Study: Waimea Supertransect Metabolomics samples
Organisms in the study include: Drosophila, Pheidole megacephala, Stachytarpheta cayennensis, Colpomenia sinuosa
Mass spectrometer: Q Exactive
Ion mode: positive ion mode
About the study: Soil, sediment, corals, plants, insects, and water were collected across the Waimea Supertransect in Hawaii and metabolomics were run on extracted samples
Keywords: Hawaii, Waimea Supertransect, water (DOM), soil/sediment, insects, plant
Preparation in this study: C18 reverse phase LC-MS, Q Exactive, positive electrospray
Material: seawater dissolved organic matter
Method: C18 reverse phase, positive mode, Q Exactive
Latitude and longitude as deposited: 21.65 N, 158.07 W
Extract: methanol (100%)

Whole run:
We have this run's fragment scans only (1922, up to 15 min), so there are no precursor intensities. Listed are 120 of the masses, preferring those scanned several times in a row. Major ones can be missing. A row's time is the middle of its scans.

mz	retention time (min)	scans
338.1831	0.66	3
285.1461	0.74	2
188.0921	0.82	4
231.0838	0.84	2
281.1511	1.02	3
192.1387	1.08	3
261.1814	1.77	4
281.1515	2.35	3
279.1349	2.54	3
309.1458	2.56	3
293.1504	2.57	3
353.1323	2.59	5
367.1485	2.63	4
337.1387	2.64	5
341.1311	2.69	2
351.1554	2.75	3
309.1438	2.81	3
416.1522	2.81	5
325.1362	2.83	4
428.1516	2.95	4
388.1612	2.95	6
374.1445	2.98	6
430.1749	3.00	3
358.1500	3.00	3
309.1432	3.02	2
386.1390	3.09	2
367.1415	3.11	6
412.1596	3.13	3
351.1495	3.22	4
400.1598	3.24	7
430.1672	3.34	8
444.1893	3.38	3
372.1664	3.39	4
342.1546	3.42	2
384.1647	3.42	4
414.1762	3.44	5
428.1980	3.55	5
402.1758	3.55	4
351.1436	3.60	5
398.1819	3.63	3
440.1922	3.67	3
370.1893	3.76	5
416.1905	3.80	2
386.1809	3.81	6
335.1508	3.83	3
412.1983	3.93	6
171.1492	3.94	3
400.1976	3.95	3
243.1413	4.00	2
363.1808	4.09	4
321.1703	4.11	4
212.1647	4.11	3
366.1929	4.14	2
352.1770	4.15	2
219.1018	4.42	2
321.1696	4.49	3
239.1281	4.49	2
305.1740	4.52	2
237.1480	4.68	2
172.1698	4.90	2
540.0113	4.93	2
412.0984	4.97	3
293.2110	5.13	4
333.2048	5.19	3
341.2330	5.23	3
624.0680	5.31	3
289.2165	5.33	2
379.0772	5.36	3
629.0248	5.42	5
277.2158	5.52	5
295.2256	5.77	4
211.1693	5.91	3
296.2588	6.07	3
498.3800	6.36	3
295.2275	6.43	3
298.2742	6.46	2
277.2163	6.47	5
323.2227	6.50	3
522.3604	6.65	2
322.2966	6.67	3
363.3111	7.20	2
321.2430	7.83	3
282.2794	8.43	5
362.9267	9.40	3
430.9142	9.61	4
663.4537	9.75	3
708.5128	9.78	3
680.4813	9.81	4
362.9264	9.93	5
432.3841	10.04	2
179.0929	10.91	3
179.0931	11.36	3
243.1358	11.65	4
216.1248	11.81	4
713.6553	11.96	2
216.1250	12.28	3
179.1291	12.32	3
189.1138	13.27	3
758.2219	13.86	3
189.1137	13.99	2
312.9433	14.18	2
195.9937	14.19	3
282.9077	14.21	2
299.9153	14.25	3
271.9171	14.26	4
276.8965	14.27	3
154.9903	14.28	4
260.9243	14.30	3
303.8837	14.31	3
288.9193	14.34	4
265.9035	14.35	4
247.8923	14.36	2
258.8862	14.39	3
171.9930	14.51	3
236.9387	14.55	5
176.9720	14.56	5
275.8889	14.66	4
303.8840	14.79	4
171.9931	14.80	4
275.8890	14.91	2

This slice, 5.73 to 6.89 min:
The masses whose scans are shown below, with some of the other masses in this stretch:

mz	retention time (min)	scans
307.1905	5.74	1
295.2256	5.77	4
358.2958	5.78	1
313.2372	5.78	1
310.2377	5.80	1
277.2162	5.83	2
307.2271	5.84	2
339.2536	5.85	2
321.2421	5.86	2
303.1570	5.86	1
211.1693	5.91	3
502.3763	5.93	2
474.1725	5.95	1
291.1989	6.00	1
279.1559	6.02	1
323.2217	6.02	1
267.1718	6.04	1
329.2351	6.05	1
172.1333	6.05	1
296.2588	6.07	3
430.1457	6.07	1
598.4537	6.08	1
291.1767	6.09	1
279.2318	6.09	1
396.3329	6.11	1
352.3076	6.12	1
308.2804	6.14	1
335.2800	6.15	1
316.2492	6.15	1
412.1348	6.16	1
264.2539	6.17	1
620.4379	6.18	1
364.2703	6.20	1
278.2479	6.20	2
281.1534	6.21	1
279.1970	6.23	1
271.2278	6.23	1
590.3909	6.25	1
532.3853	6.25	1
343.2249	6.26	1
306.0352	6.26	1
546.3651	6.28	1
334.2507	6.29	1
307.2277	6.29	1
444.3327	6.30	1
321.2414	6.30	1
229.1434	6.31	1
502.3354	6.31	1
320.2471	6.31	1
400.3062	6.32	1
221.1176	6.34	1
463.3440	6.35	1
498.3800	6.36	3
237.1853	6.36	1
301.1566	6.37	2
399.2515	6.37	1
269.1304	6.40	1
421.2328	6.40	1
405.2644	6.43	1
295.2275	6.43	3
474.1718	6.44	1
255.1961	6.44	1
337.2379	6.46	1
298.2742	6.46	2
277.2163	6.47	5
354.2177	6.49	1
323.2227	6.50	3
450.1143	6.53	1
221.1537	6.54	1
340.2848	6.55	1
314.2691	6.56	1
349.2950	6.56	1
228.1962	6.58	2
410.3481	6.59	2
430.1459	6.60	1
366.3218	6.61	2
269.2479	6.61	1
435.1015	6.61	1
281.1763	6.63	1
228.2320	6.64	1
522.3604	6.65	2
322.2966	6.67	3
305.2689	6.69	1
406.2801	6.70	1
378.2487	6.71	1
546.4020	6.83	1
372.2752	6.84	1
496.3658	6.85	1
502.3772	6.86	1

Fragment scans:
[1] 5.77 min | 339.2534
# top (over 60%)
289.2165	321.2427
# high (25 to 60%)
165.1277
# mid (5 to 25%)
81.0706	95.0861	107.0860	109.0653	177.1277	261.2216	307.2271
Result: Ion C20H35O4+, likely [M+H]+ of C20H34O4; structure open.
Assigned peaks:
  m/z 321.2427 C20H33O3+ loss of H2O
  m/z 307.2271 C19H31O3+ loss of CH4O
  m/z 289.2165 C19H29O2+
  m/z 261.2216 C18H29O+ loss of C2H6O3
  m/z 177.1277 C12H17O+
  m/z 165.1277 C11H17O+
  m/z 109.0653 C7H9O+
  m/z 107.0860 C8H11+
  m/z 95.0861 C7H11+
  m/z 81.0706 C6H9+

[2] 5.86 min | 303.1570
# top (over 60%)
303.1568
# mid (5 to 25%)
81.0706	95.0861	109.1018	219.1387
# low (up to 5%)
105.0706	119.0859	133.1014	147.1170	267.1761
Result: Ion C16H24NaO4+, likely [M+Na]+ of C16H24O4; structure open.
Assigned peaks:
  m/z 303.1568 C16H24NaO4+ (precursor)
  m/z 219.1387 C14H19O2+ loss of C2H5NaO2
  m/z 147.1170 C11H15+
  m/z 133.1014 C10H13+
  m/z 119.0859 C9H11+
  m/z 109.1018 C8H13+
  m/z 105.0706 C8H9+
  m/z 95.0861 C7H11+
  m/z 81.0706 C6H9+

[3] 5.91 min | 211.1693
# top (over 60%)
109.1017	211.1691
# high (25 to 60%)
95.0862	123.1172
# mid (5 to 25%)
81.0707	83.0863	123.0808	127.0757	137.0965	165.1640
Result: Ion C13H23O2+, likely [M+H]+ of C13H22O2; structure open.
Assigned peaks:
  m/z 211.1691 C13H23O2+ (precursor)
  m/z 165.1640 C12H21+ loss of CH2O2
  m/z 137.0965 C9H13O+ loss of C4H10O
  m/z 127.0757 C7H11O2+ loss of C6H12
  m/z 123.1172 C9H15+ loss of C4H8O2
  m/z 123.0808 C8H11O+ loss of C5H12O
  m/z 109.1017 C8H13+
  m/z 95.0862 C7H11+
  m/z 83.0863 C6H11+
  m/z 81.0707 C6H9+

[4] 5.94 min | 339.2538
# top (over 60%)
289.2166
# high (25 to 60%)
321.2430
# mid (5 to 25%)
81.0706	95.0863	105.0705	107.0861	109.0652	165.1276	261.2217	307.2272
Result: Ion C20H35O4+, likely [M+H]+ of C20H34O4; structure open.
Assigned peaks:
  m/z 321.2430 C20H33O3+ loss of H2O
  m/z 307.2272 C19H31O3+ loss of CH4O
  m/z 289.2166 C19H29O2+
  m/z 261.2217 C18H29O+ loss of C2H6O3
  m/z 165.1276 C11H17O+
  m/z 109.0652 C7H9O+
  m/z 107.0861 C8H11+
  m/z 105.0705 C8H9+
  m/z 95.0863 C7H11+
  m/z 81.0706 C6H9+

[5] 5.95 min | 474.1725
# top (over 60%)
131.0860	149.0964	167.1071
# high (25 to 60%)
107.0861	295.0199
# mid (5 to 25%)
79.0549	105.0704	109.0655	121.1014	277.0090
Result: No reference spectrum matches. Formula candidates: C20H32N3O6S2+ 0.19. Small ions: 131.0860 C10H11+, 121.1014 C9H13+, 109.0655 C7H9O+, 107.0861 C8H11+, 105.0704 C8H9+, 79.0549 C6H7+.

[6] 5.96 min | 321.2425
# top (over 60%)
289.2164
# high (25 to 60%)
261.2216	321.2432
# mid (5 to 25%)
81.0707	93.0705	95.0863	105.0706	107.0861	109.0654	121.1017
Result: Elutes with scan 1, and together they fit one molecule, C20H34O4, as [M+H]+ there and [M+H-H2O]+ here. That would make the ion C20H33O3+.
Assigned peaks:
  m/z 321.2432 C20H33O3+ (precursor)
  m/z 289.2164 C19H29O2+ loss of CH4O
  m/z 261.2216 C18H29O+ loss of C2H4O2
  m/z 121.1017 C9H13+
  m/z 109.0654 C7H9O+
  m/z 107.0861 C8H11+
  m/z 105.0706 C8H9+
  m/z 95.0863 C7H11+
  m/z 93.0705 C7H9+
  m/z 81.0707 C6H9+

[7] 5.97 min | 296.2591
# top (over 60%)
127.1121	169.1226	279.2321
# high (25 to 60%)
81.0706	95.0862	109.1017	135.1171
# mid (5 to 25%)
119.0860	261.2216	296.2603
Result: The ion is C18H34NO2+.
Assigned peaks:
  m/z 296.2603 C18H34NO2+ (precursor)
  m/z 279.2321 C18H31O2+ loss of NH3
  m/z 261.2216 C18H29O+ loss of H2O + NH3
  m/z 169.1226 C10H17O2+
  m/z 135.1171 C10H15+
  m/z 127.1121 C8H15O+
  m/z 119.0860 C9H11+
  m/z 109.1017 C8H13+
  m/z 95.0862 C7H11+
  m/z 81.0706 C6H9+

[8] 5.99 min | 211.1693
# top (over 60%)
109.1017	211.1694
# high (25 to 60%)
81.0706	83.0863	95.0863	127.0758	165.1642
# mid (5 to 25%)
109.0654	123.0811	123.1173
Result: Ion C13H23O2+, likely [M+H]+ of C13H22O2; structure open.
Candidates for C13H22O2 [M+H]+, with the chance of each:
  2-heptyl-3,4-dimethyl-2H-furan-5-one, CCCCCCCC1OC(=O)C(C)=C1C 0.17
  5-methyl-3-(5-methylheptyl)furan-2(5H)-one, CCC(C)CCCCC1=CC(C)OC1=O 0.04
  3-nonylideneoxolan-2-one, CCCCCCCCC=C1CCOC1=O 0.03
  other 0.76
Assigned peaks:
  m/z 211.1694 C13H23O2+ (precursor)
  m/z 165.1642 C12H21+ loss of CH2O2
  m/z 127.0758 C7H11O2+ loss of C6H12
  m/z 123.1173 C9H15+ loss of C4H8O2
  m/z 123.0811 C8H11O+ loss of C5H12O
  m/z 109.1017 C8H13+
  m/z 109.0654 C7H9O+
  m/z 95.0863 C7H11+
  m/z 83.0863 C6H11+
  m/z 81.0706 C6H9+

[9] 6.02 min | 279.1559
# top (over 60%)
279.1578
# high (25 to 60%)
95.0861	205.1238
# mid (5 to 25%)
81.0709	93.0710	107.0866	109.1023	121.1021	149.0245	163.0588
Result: Tentative composition C14H24NaO4+. Another ion of the same compound would help confirm this.
Assigned peaks:
  m/z 279.1578 C14H24NaO4+ (precursor)
  m/z 205.1238 C13H17O2+
  m/z 121.1021 C9H13+
  m/z 109.1023 C8H13+
  m/z 107.0866 C8H11+
  m/z 95.0861 C7H11+
  m/z 93.0710 C7H9+
  m/z 81.0709 C6H9+

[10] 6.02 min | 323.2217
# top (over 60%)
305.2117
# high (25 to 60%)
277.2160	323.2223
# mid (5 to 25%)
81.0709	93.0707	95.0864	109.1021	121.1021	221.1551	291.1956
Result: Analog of Valerenic acid (CC(=CC1CCC(C)C2CCC(C)=C12)C(=O)O); mass difference +88.0524, +C4H8O2. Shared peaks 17, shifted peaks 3. Likely C19H30O4, observed as [M+H]+. The formula is firmer than the structure.
Assigned peaks:
  m/z 323.2223 C19H31O4+ (precursor)
  m/z 305.2117 C19H29O3+ loss of H2O
  m/z 221.1551 C14H21O2+
  m/z 121.1021 C9H13+
  m/z 109.1021 C8H13+
  m/z 95.0864 C7H11+
  m/z 93.0707 C7H9+
  m/z 81.0709 C6H9+

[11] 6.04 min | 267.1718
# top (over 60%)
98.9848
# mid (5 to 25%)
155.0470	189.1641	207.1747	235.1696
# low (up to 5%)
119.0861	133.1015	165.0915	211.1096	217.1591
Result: Ion C12H28O4P+, likely [M+H]+ of C12H27O4P; structure open.
Candidates for C12H27O4P [M+H]+, with the chance of each:
  Tributyl phosphate, CCCCOP(=O)(OCCCC)OCCCC 0.16
  other 0.84
Assigned peaks:
  m/z 155.0470 C4H12O4P+
  m/z 98.9848 H4O4P+

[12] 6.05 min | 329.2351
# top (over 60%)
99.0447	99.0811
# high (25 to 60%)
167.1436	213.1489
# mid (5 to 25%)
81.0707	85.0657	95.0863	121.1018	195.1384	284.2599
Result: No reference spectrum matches. Formula: undetermined. Small ions: 121.1018 C9H13+, 99.0811 C6H11O+, 99.0447 C5H7O2+, 95.0863 C7H11+, 85.0657 C5H9O+, 81.0707 C6H9+.

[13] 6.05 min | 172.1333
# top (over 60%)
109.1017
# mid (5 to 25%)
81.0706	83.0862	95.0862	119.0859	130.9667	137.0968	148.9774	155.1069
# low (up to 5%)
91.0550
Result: Ion C9H18NO2+, likely [M+NH4]+ of C9H14O2; structure open.
Assigned peaks:
  m/z 155.1069 C9H15O2+ loss of NH3
  m/z 137.0968 C9H13O+ loss of H2O + NH3
  m/z 119.0859 C9H11+ loss of 2 H2O + NH3
  m/z 109.1017 C8H13+ loss of CH5NO2
  m/z 95.0862 C7H11+ loss of C2H7NO2
  m/z 91.0550 C7H7+
  m/z 83.0862 C6H11+ loss of C3H7NO2
  m/z 81.0706 C6H9+ loss of C3H9NO2

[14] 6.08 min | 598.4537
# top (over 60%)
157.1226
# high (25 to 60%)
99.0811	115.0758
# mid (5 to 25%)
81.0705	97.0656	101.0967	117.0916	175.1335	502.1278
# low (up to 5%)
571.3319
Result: Ion C30H64NO10+, likely [M+NH4]+ of C30H60O10; structure open.
Candidates for C30H60O10 [M+NH4]+, with the chance of each:
  C=CCOCC(C)OCC(C)OCC(C)OCC(C)OCC(C)OCC(C)OCC(C)OCC(C)OCC(C)O (in silico) 0.16
  C=CCOC(C)COC(C)COC(C)COC(C)COC(C)COC(C)COC(C)COC(C)COC(C)CO (in silico) 0.04
  1,5,9,13,17,21,25,29,33,37-decaoxacyclotetracontane, C1COCCCOCCCOCCCOCCCOCCCOCCCOCCCOCCCOCCCOC1 0.03
  other 0.77
Assigned peaks:
  m/z 175.1335 C9H19O3+
  m/z 157.1226 C9H17O2+
  m/z 117.0916 C6H13O2+
  m/z 115.0758 C6H11O2+
  m/z 101.0967 C6H13O+
  m/z 99.0811 C6H11O+
  m/z 97.0656 C6H9O+
  m/z 81.0705 C6H9+

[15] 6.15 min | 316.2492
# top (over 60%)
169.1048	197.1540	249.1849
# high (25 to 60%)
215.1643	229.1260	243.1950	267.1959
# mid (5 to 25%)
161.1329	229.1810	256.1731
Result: Tentative composition C17H34NO4+.
Assigned peaks:
  m/z 267.1959 C16H27O3+
  m/z 249.1849 C16H25O2+
  m/z 229.1810 C13H25O3+ loss of C4H9NO
  m/z 215.1643 C12H23O3+
  m/z 197.1540 C12H21O2+
  m/z 161.1329 C12H17+

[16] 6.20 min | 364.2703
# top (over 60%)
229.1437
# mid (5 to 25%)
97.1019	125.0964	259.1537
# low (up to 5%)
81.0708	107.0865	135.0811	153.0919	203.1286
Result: Ion C18H38NO6+, likely [M+NH4]+ of C18H34O6; structure open. Much of the strong signal is not assigned to this ion.

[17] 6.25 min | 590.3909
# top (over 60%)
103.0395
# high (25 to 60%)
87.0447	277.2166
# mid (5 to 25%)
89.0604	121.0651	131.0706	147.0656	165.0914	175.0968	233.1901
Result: Ion C30H56NO10+, likely [M+NH4]+ of C30H52O10; structure open. Likely class: Benzene and substituted derivatives.
Candidates for C30H52O10 [M+NH4]+, with the chance of each:
  CC(C)(C)CC(C)(C)c1ccc(OCCOCCOCCOCCOCCOCCOCCOCC(=O)O)cc1 (in silico) 0.18
  CCCCCCCCc1ccc(OCCOCCOCCOCCOCCOCCOCCOCC(=O)O)cc1 0.07
  other 0.75
Assigned peaks:
  m/z 277.2166 C18H29O2+
  m/z 233.1901 C16H25O+
  m/z 175.0968 C8H15O4+
  m/z 165.0914 C10H13O2+
  m/z 147.0656 C6H11O4+
  m/z 131.0706 C6H11O3+
  m/z 121.0651 C8H9O+
  m/z 103.0395 C4H7O3+
  m/z 89.0604 C4H9O2+
  m/z 87.0447 C4H7O2+

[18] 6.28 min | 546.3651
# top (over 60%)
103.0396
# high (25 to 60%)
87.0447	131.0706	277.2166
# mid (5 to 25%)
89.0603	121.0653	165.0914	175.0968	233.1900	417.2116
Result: Ion C28H52NO9+, likely [M+NH4]+ of C28H48O9; structure open. Likely class: Benzene and substituted derivatives.
Candidates for C28H48O9 [M+NH4]+, with the chance of each:
  CC(C)(C)CC(C)(C)c1ccc(OCCOCCOCCOCCOCCOCCOCC(=O)O)cc1 (in silico) 0.22
  CCCCCCCCc1ccc(OCCOCCOCCOCCOCCOCCOCC(=O)O)cc1 0.06
  other 0.72
Assigned peaks:
  m/z 277.2166 C18H29O2+
  m/z 175.0968 C8H15O4+
  m/z 165.0914 C10H13O2+
  m/z 131.0706 C6H11O3+
  m/z 121.0653 C8H9O+
  m/z 103.0396 C4H7O3+
  m/z 89.0603 C4H9O2+
  m/z 87.0447 C4H7O2+

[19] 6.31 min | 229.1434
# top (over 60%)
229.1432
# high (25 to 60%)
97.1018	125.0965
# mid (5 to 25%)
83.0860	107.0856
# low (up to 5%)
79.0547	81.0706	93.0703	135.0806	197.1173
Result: The ion is C12H21O4+.
Assigned peaks:
  m/z 229.1432 C12H21O4+ (precursor)
  m/z 197.1173 C11H17O3+ loss of CH4O
  m/z 135.0806 C9H11O+
  m/z 125.0965 C8H13O+
  m/z 107.0856 C8H11+
  m/z 97.1018 C7H13+
  m/z 93.0703 C7H9+
  m/z 83.0860 C6H11+
  m/z 81.0706 C6H9+
  m/z 79.0547 C6H7+

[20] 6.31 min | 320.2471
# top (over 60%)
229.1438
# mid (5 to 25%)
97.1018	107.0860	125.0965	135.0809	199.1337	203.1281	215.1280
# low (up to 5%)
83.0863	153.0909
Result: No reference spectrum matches. Formula: undetermined. Small ions: 107.0860 C8H11+, 97.1018 C7H13+.

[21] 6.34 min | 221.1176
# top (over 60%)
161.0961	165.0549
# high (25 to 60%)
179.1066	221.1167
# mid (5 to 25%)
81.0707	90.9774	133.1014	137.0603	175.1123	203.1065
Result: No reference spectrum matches. Formula: undetermined. Mass differences fit C2H2O to 179.1066, CH2O2 to 175.1123, C4H8 to 165.0549, C2H4O2 to 161.0961. Small ions: 133.1014 C10H13+, 81.0707 C6H9+.

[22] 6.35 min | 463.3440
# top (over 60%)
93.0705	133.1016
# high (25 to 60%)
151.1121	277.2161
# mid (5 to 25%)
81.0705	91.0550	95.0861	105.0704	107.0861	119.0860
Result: Level 4: C28H46O5 | [M+H]+.
Assigned peaks:
  m/z 151.1121 C10H15O+
  m/z 133.1016 C10H13+
  m/z 119.0860 C9H11+
  m/z 107.0861 C8H11+
  m/z 105.0704 C8H9+
  m/z 95.0861 C7H11+
  m/z 93.0705 C7H9+
  m/z 91.0550 C7H7+
  m/z 81.0705 C6H9+

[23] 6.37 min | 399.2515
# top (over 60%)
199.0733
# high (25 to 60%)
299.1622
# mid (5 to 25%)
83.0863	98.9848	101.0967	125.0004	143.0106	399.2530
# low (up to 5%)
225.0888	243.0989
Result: Neutral formula C18H39O7P ([M+H]+); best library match Tri(butoxyethyl)phosphate, SMILES CCCCOCCOP(=O)(OCCOCCCC)OCCOCCCC.
Assigned peaks:
  m/z 399.2530 C18H40O7P+ (precursor)
  m/z 299.1622 C12H28O6P+
  m/z 225.0888 C8H18O5P+
  m/z 199.0733 C6H16O5P+
  m/z 143.0106 C2H8O5P+
  m/z 125.0004 C2H6O4P+
  m/z 101.0967 C6H13O+
  m/z 98.9848 H4O4P+
  m/z 83.0863 C6H11+

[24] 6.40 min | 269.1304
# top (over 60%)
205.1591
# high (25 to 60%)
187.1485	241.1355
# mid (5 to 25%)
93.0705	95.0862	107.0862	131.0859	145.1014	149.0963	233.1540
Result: The ion is C15H22ClO2+.
Assigned peaks:
  m/z 241.1355 C14H22ClO+ loss of CO
  m/z 233.1540 C15H21O2+ loss of HCl
  m/z 205.1591 C14H21O+ loss of CHClO
  m/z 187.1485 C14H19+ loss of CH3ClO2
  m/z 149.0963 C10H13O+
  m/z 145.1014 C11H13+
  m/z 131.0859 C10H11+
  m/z 107.0862 C8H11+
  m/z 95.0862 C7H11+
  m/z 93.0705 C7H9+

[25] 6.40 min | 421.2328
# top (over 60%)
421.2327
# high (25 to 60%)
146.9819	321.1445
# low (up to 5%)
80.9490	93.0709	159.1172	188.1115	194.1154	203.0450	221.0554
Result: Comes out with scan 23, and together they fit one molecule, C18H39O7P, as [M+H]+ there and [M+Na]+ here. The ion is then C18H39NaO7P+.
Candidates for C18H39O7P [M+Na]+, with the chance of each:
  Tri(butoxyethyl)phosphate, CCCCOCCOP(=O)(OCCOCCCC)OCCOCCCC 0.17
  other 0.83
Assigned peaks:
  m/z 421.2327 C18H39NaO7P+ (precursor)
  m/z 321.1445 C12H27NaO6P+
  m/z 221.0554 C6H15NaO5P+
  m/z 203.0450 C6H13NaO4P+
  m/z 159.1172 C12H15+
  m/z 146.9819 C2H5NaO4P+
  m/z 93.0709 C7H9+

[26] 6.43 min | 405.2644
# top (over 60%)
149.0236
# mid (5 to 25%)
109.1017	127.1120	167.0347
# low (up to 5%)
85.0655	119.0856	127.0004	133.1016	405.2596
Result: Ion C24H37O5+, likely [M+H]+ of C24H36O5; structure open.
Candidates for C24H36O5 [M+H]+, with the chance of each:
  2-O-octanoyl 1-O-octyl benzene-1,2-dicarboxylate, CCCCCCCCOC(=O)c1ccccc1C(=O)OC(=O)CCCCCCC 0.07
  CCCCC(CC)COC(=O)c1ccccc1C(=O)OCC(CC)CCC(C)=O (in silico) 0.05
  CCCCCCCCOC(=O)c1ccccc1C(=O)OCCCCCCCC=O (in silico) 0.03
  other 0.85
Assigned peaks:
  m/z 167.0347 C8H7O4+
  m/z 149.0236 C8H5O3+
  m/z 127.1120 C8H15O+
  m/z 109.1017 C8H13+

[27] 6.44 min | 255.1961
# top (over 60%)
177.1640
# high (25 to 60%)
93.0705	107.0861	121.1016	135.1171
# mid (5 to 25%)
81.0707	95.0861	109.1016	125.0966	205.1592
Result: The ion is C15H27O3+.
Assigned peaks:
  m/z 205.1592 C14H21O+
  m/z 177.1640 C13H21+ loss of C2H6O3
  m/z 135.1171 C10H15+
  m/z 125.0966 C8H13O+
  m/z 121.1016 C9H13+
  m/z 109.1016 C8H13+
  m/z 107.0861 C8H11+
  m/z 95.0861 C7H11+
  m/z 93.0705 C7H9+
  m/z 81.0707 C6H9+

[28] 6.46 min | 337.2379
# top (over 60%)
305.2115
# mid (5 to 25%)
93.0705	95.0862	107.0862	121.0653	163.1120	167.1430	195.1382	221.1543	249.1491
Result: The ion is C20H33O4+.
Assigned peaks:
  m/z 305.2115 C19H29O3+ loss of CH4O
  m/z 249.1491 C15H21O3+ loss of C5H12O
  m/z 221.1543 C14H21O2+
  m/z 195.1382 C12H19O2+
  m/z 167.1430 C11H19O+
  m/z 163.1120 C11H15O+
  m/z 121.0653 C8H9O+
  m/z 107.0862 C8H11+
  m/z 95.0862 C7H11+
  m/z 93.0705 C7H9+

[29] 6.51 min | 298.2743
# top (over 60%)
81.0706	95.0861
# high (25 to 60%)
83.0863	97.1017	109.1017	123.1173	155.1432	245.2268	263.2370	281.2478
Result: The ion is C18H36NO2+.
Assigned peaks:
  m/z 281.2478 C18H33O2+ loss of NH3
  m/z 263.2370 C18H31O+ loss of H2O + NH3
  m/z 245.2268 C18H29+ loss of 2 H2O + NH3
  m/z 155.1432 C10H19O+
  m/z 123.1173 C9H15+
  m/z 109.1017 C8H13+
  m/z 97.1017 C7H13+
  m/z 95.0861 C7H11+
  m/z 83.0863 C6H11+
  m/z 81.0706 C6H9+

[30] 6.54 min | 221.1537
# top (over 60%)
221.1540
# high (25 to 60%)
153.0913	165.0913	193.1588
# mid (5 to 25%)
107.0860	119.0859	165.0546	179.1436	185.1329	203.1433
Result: The ion is C14H21O2+.
Assigned peaks:
  m/z 221.1540 C14H21O2+ (precursor)
  m/z 203.1433 C14H19O+ loss of H2O
  m/z 193.1588 C13H21O+ loss of CO
  m/z 185.1329 C14H17+ loss of 2 H2O
  m/z 179.1436 C12H19O+ loss of C2H2O
  m/z 165.0913 C10H13O2+ loss of C4H8
  m/z 153.0913 C9H13O2+ loss of C5H8
  m/z 119.0859 C9H11+
  m/z 107.0860 C8H11+

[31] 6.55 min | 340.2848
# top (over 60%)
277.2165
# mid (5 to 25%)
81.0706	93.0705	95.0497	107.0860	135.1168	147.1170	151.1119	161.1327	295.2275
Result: Ion C20H38NO3+, likely [M+NH4]+ of C20H34O3; structure open.
Assigned peaks:
  m/z 295.2275 C18H31O3+ loss of C2H7N
  m/z 277.2165 C18H29O2+
  m/z 161.1327 C12H17+
  m/z 151.1119 C10H15O+
  m/z 147.1170 C11H15+
  m/z 135.1168 C10H15+
  m/z 107.0860 C8H11+
  m/z 95.0497 C6H7O+
  m/z 93.0705 C7H9+
  m/z 81.0706 C6H9+

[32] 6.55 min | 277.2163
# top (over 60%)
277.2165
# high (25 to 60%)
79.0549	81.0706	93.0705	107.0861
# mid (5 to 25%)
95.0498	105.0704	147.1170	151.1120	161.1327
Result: The ion is C18H29O2+.
Assigned peaks:
  m/z 277.2165 C18H29O2+ (precursor)
  m/z 161.1327 C12H17+
  m/z 151.1120 C10H15O+
  m/z 147.1170 C11H15+
  m/z 107.0861 C8H11+
  m/z 105.0704 C8H9+
  m/z 95.0498 C6H7O+
  m/z 93.0705 C7H9+
  m/z 81.0706 C6H9+
  m/z 79.0549 C6H7+

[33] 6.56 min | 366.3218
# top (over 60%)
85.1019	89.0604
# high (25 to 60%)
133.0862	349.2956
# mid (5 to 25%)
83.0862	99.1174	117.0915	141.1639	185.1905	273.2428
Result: Ion C19H44NO5+, likely [M+NH4]+ of C19H40O5; structure open.
Assigned peaks:
  m/z 349.2956 C19H41O5+ loss of NH3
  m/z 273.2428 C16H33O3+
  m/z 185.1905 C12H25O+
  m/z 141.1639 C10H21+
  m/z 117.0915 C6H13O2+
  m/z 99.1174 C7H15+
  m/z 85.1019 C6H13+
  m/z 83.0862 C6H11+

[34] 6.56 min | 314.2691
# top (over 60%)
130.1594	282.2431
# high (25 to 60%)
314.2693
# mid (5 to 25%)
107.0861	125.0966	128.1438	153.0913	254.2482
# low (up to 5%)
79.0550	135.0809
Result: Ion C18H36NO3+, likely [M+H]+ of C18H35NO3; structure open. Likely class: Fatty Acyls.
Assigned peaks:
  m/z 314.2693 C18H36NO3+ (precursor)
  m/z 282.2431 C17H32NO2+ loss of CH4O
  m/z 254.2482 C16H32NO+ loss of C2H4O2
  m/z 153.0913 C9H13O2+
  m/z 130.1594 C8H20N+
  m/z 128.1438 C8H18N+
  m/z 125.0966 C8H13O+
  m/z 107.0861 C8H11+

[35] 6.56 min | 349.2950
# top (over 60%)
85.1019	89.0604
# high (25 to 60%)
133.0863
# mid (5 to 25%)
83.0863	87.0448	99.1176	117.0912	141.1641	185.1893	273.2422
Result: Elutes with scan 33, and the two masses fit one molecule, C19H40O5, as [M+NH4]+ there and [M+H]+ here. So this ion is probably C19H41O5+.
Assigned peaks:
  m/z 141.1641 C10H21+
  m/z 117.0912 C6H13O2+
  m/z 99.1176 C7H15+
  m/z 87.0448 C4H7O2+
  m/z 85.1019 C6H13+
  m/z 83.0863 C6H11+

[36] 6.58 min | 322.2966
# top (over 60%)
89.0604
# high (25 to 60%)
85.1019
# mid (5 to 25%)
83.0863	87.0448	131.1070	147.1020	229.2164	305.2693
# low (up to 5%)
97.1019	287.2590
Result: Ion C17H40NO4+, likely [M+NH4]+ of C17H36O4; structure open.
Candidates for C17H36O4 [M+NH4]+, with the chance of each:
  CCCCCCCCCCOCCOCCOCC(C)O (in silico) 0.16
  other 0.84
Assigned peaks:
  m/z 305.2693 C17H37O4+ loss of NH3
  m/z 287.2590 C17H35O3+ loss of H2O + NH3
  m/z 229.2164 C14H29O2+
  m/z 147.1020 C7H15O3+
  m/z 131.1070 C7H15O2+
  m/z 87.0448 C4H7O2+
  m/z 85.1019 C6H13+
  m/z 83.0863 C6H11+

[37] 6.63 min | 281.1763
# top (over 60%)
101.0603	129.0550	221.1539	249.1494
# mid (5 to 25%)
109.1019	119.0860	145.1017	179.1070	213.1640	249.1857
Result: Ion C16H25O4+, likely [M+H]+ of C16H24O4; structure open.
Assigned peaks:
  m/z 249.1494 C15H21O3+ loss of CH4O
  m/z 221.1539 C14H21O2+ loss of C2H4O2
  m/z 179.1070 C11H15O2+
  m/z 145.1017 C11H13+
  m/z 129.0550 C6H9O3+
  m/z 119.0860 C9H11+
  m/z 109.1019 C8H13+
  m/z 101.0603 C5H9O2+

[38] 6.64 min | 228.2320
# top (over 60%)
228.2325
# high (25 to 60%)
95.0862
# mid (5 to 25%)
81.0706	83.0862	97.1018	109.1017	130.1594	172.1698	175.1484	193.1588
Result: Ion C14H30NO+, likely [M+H]+ of C14H29NO; structure open.
Candidates for C14H29NO [M+H]+, with the chance of each:
  2-aminotetradec-3-en-1-ol, CCCCCCCCCCC=CC(N)CO 0.26
  other 0.74
Assigned peaks:
  m/z 228.2325 C14H30NO+ (precursor)
  m/z 172.1698 C10H22NO+ loss of C4H8
  m/z 130.1594 C8H20N+ loss of C6H10O
  m/z 109.1017 C8H13+
  m/z 97.1018 C7H13+
  m/z 95.0862 C7H11+
  m/z 83.0862 C6H11+
  m/z 81.0706 C6H9+

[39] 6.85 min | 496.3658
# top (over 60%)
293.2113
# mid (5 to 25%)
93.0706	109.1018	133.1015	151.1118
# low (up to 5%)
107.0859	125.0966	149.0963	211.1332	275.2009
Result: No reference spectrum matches. Formula candidates: C28H50NO6+ 0.41. Small ions: 133.1015 C10H13+, 109.1018 C8H13+, 93.0706 C7H9+.

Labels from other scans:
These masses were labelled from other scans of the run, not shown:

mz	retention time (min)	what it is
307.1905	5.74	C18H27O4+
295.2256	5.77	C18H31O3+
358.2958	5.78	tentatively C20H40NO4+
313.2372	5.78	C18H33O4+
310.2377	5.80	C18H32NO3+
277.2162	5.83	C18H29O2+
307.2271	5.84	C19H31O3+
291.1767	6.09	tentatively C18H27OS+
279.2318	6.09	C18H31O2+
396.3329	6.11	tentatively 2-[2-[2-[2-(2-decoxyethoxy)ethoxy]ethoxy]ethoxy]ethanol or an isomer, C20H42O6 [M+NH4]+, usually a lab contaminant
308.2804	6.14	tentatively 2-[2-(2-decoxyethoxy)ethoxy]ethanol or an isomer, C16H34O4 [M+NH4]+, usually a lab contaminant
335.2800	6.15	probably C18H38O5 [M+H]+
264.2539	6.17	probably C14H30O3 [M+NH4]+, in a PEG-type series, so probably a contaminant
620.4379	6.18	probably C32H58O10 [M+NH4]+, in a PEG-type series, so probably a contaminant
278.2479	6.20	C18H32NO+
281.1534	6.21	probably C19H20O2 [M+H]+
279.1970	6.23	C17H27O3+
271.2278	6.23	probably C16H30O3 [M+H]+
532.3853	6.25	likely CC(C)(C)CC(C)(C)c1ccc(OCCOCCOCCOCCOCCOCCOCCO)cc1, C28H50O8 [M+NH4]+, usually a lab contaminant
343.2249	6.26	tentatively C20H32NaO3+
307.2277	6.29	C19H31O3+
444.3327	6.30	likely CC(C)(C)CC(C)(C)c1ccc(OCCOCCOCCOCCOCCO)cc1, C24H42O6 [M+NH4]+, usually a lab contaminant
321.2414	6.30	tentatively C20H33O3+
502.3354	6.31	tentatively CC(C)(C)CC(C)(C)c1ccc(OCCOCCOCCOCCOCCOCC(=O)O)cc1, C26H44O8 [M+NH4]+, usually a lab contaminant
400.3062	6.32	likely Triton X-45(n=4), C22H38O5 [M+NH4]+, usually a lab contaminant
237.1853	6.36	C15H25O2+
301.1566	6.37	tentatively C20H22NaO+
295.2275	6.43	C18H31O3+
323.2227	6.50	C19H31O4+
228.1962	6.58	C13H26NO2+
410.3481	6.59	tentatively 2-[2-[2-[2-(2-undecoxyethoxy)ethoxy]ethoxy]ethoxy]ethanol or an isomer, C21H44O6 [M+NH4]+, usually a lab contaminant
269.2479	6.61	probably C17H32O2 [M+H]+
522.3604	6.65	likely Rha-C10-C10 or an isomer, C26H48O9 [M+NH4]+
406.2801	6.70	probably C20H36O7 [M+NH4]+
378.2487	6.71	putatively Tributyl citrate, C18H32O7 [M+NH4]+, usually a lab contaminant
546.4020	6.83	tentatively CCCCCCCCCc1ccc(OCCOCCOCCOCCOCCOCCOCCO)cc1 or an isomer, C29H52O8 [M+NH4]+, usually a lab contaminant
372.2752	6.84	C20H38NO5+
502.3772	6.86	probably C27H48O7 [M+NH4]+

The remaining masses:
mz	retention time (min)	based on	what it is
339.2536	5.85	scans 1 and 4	probably C20H34O4 [M+H]+
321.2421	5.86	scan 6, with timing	probably [M+H-H2O]+ of the molecule that gives 339.2536 (C20H34O4)
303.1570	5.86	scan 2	probably C16H24O4 [M+Na]+
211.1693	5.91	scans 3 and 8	probably C13H22O2 [M+H]+
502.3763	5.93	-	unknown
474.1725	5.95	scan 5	unknown
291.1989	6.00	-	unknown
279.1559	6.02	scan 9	tentatively C14H24NaO4+
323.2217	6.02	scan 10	probably C19H30O4 [M+H]+
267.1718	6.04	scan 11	probably C12H27O4P [M+H]+
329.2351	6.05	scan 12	unknown
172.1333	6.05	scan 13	probably C9H14O2 [M+NH4]+
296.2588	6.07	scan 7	C18H34NO2+
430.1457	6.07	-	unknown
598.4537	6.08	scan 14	probably C30H60O10 [M+NH4]+
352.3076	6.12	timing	probably [M+NH4]+ of the molecule that gives 335.2800 (C18H38O5)
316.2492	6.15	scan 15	tentatively C17H34NO4+
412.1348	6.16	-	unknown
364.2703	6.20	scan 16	probably C18H34O6 [M+NH4]+ (the spectrum may be mixed)
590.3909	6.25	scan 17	probably C30H52O10 [M+NH4]+
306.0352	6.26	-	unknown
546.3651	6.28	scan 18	probably C28H48O9 [M+NH4]+
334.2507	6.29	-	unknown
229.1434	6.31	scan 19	C12H21O4+
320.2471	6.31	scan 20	unknown
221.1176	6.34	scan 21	unknown
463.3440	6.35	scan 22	probably C28H46O5 [M+H]+
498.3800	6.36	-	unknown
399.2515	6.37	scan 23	putatively Tri(butoxyethyl)phosphate, C18H39O7P [M+H]+, usually a lab contaminant
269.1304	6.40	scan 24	C15H22ClO2+
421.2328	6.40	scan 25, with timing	probably [M+Na]+ of the molecule that gives 399.2515 (putatively Tri(butoxyethyl)phosphate), usually a lab contaminant
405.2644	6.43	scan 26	probably C24H36O5 [M+H]+
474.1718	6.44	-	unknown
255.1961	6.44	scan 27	C15H27O3+
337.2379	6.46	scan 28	C20H33O4+
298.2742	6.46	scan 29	C18H36NO2+
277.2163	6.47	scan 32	C18H29O2+
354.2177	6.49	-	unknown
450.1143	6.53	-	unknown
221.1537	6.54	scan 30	C14H21O2+
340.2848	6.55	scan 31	probably C20H34O3 [M+NH4]+
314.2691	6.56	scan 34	probably C18H35NO3 [M+H]+
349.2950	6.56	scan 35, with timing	probably [M+H]+ of the molecule that gives 366.3218 (C19H40O5)
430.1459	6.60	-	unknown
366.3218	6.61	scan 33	probably C19H40O5 [M+NH4]+
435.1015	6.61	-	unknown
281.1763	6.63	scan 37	probably C16H24O4 [M+H]+
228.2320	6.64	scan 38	probably C14H29NO [M+H]+
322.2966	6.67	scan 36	probably C17H36O4 [M+NH4]+
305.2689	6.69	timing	probably [M+H]+ of the molecule that gives 322.2966 (C17H36O4)
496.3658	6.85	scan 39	unknown

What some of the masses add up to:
- At 5.85 min, 2 masses probably come from one molecule, C20H34O4: 339.2536 [M+H]+ and 321.2421 [M+H-H2O]+.
- At 6.15 min, 2 masses probably come from one molecule, C18H38O5: 335.2800 [M+H]+ and 352.3076 [M+NH4]+.
- At 6.37 min, 2 masses probably come from one molecule, putatively Tri(butoxyethyl)phosphate (C18H39O7P), usually a lab contaminant: 399.2515 [M+H]+ and 421.2328 [M+Na]+.
- At 6.61 min, 2 masses probably come from one molecule, C19H40O5: 366.3218 [M+NH4]+ and 349.2950 [M+H]+.
- At 6.67 min, 2 masses probably come from one molecule, C17H36O4: 322.2966 [M+NH4]+ and 305.2689 [M+H]+.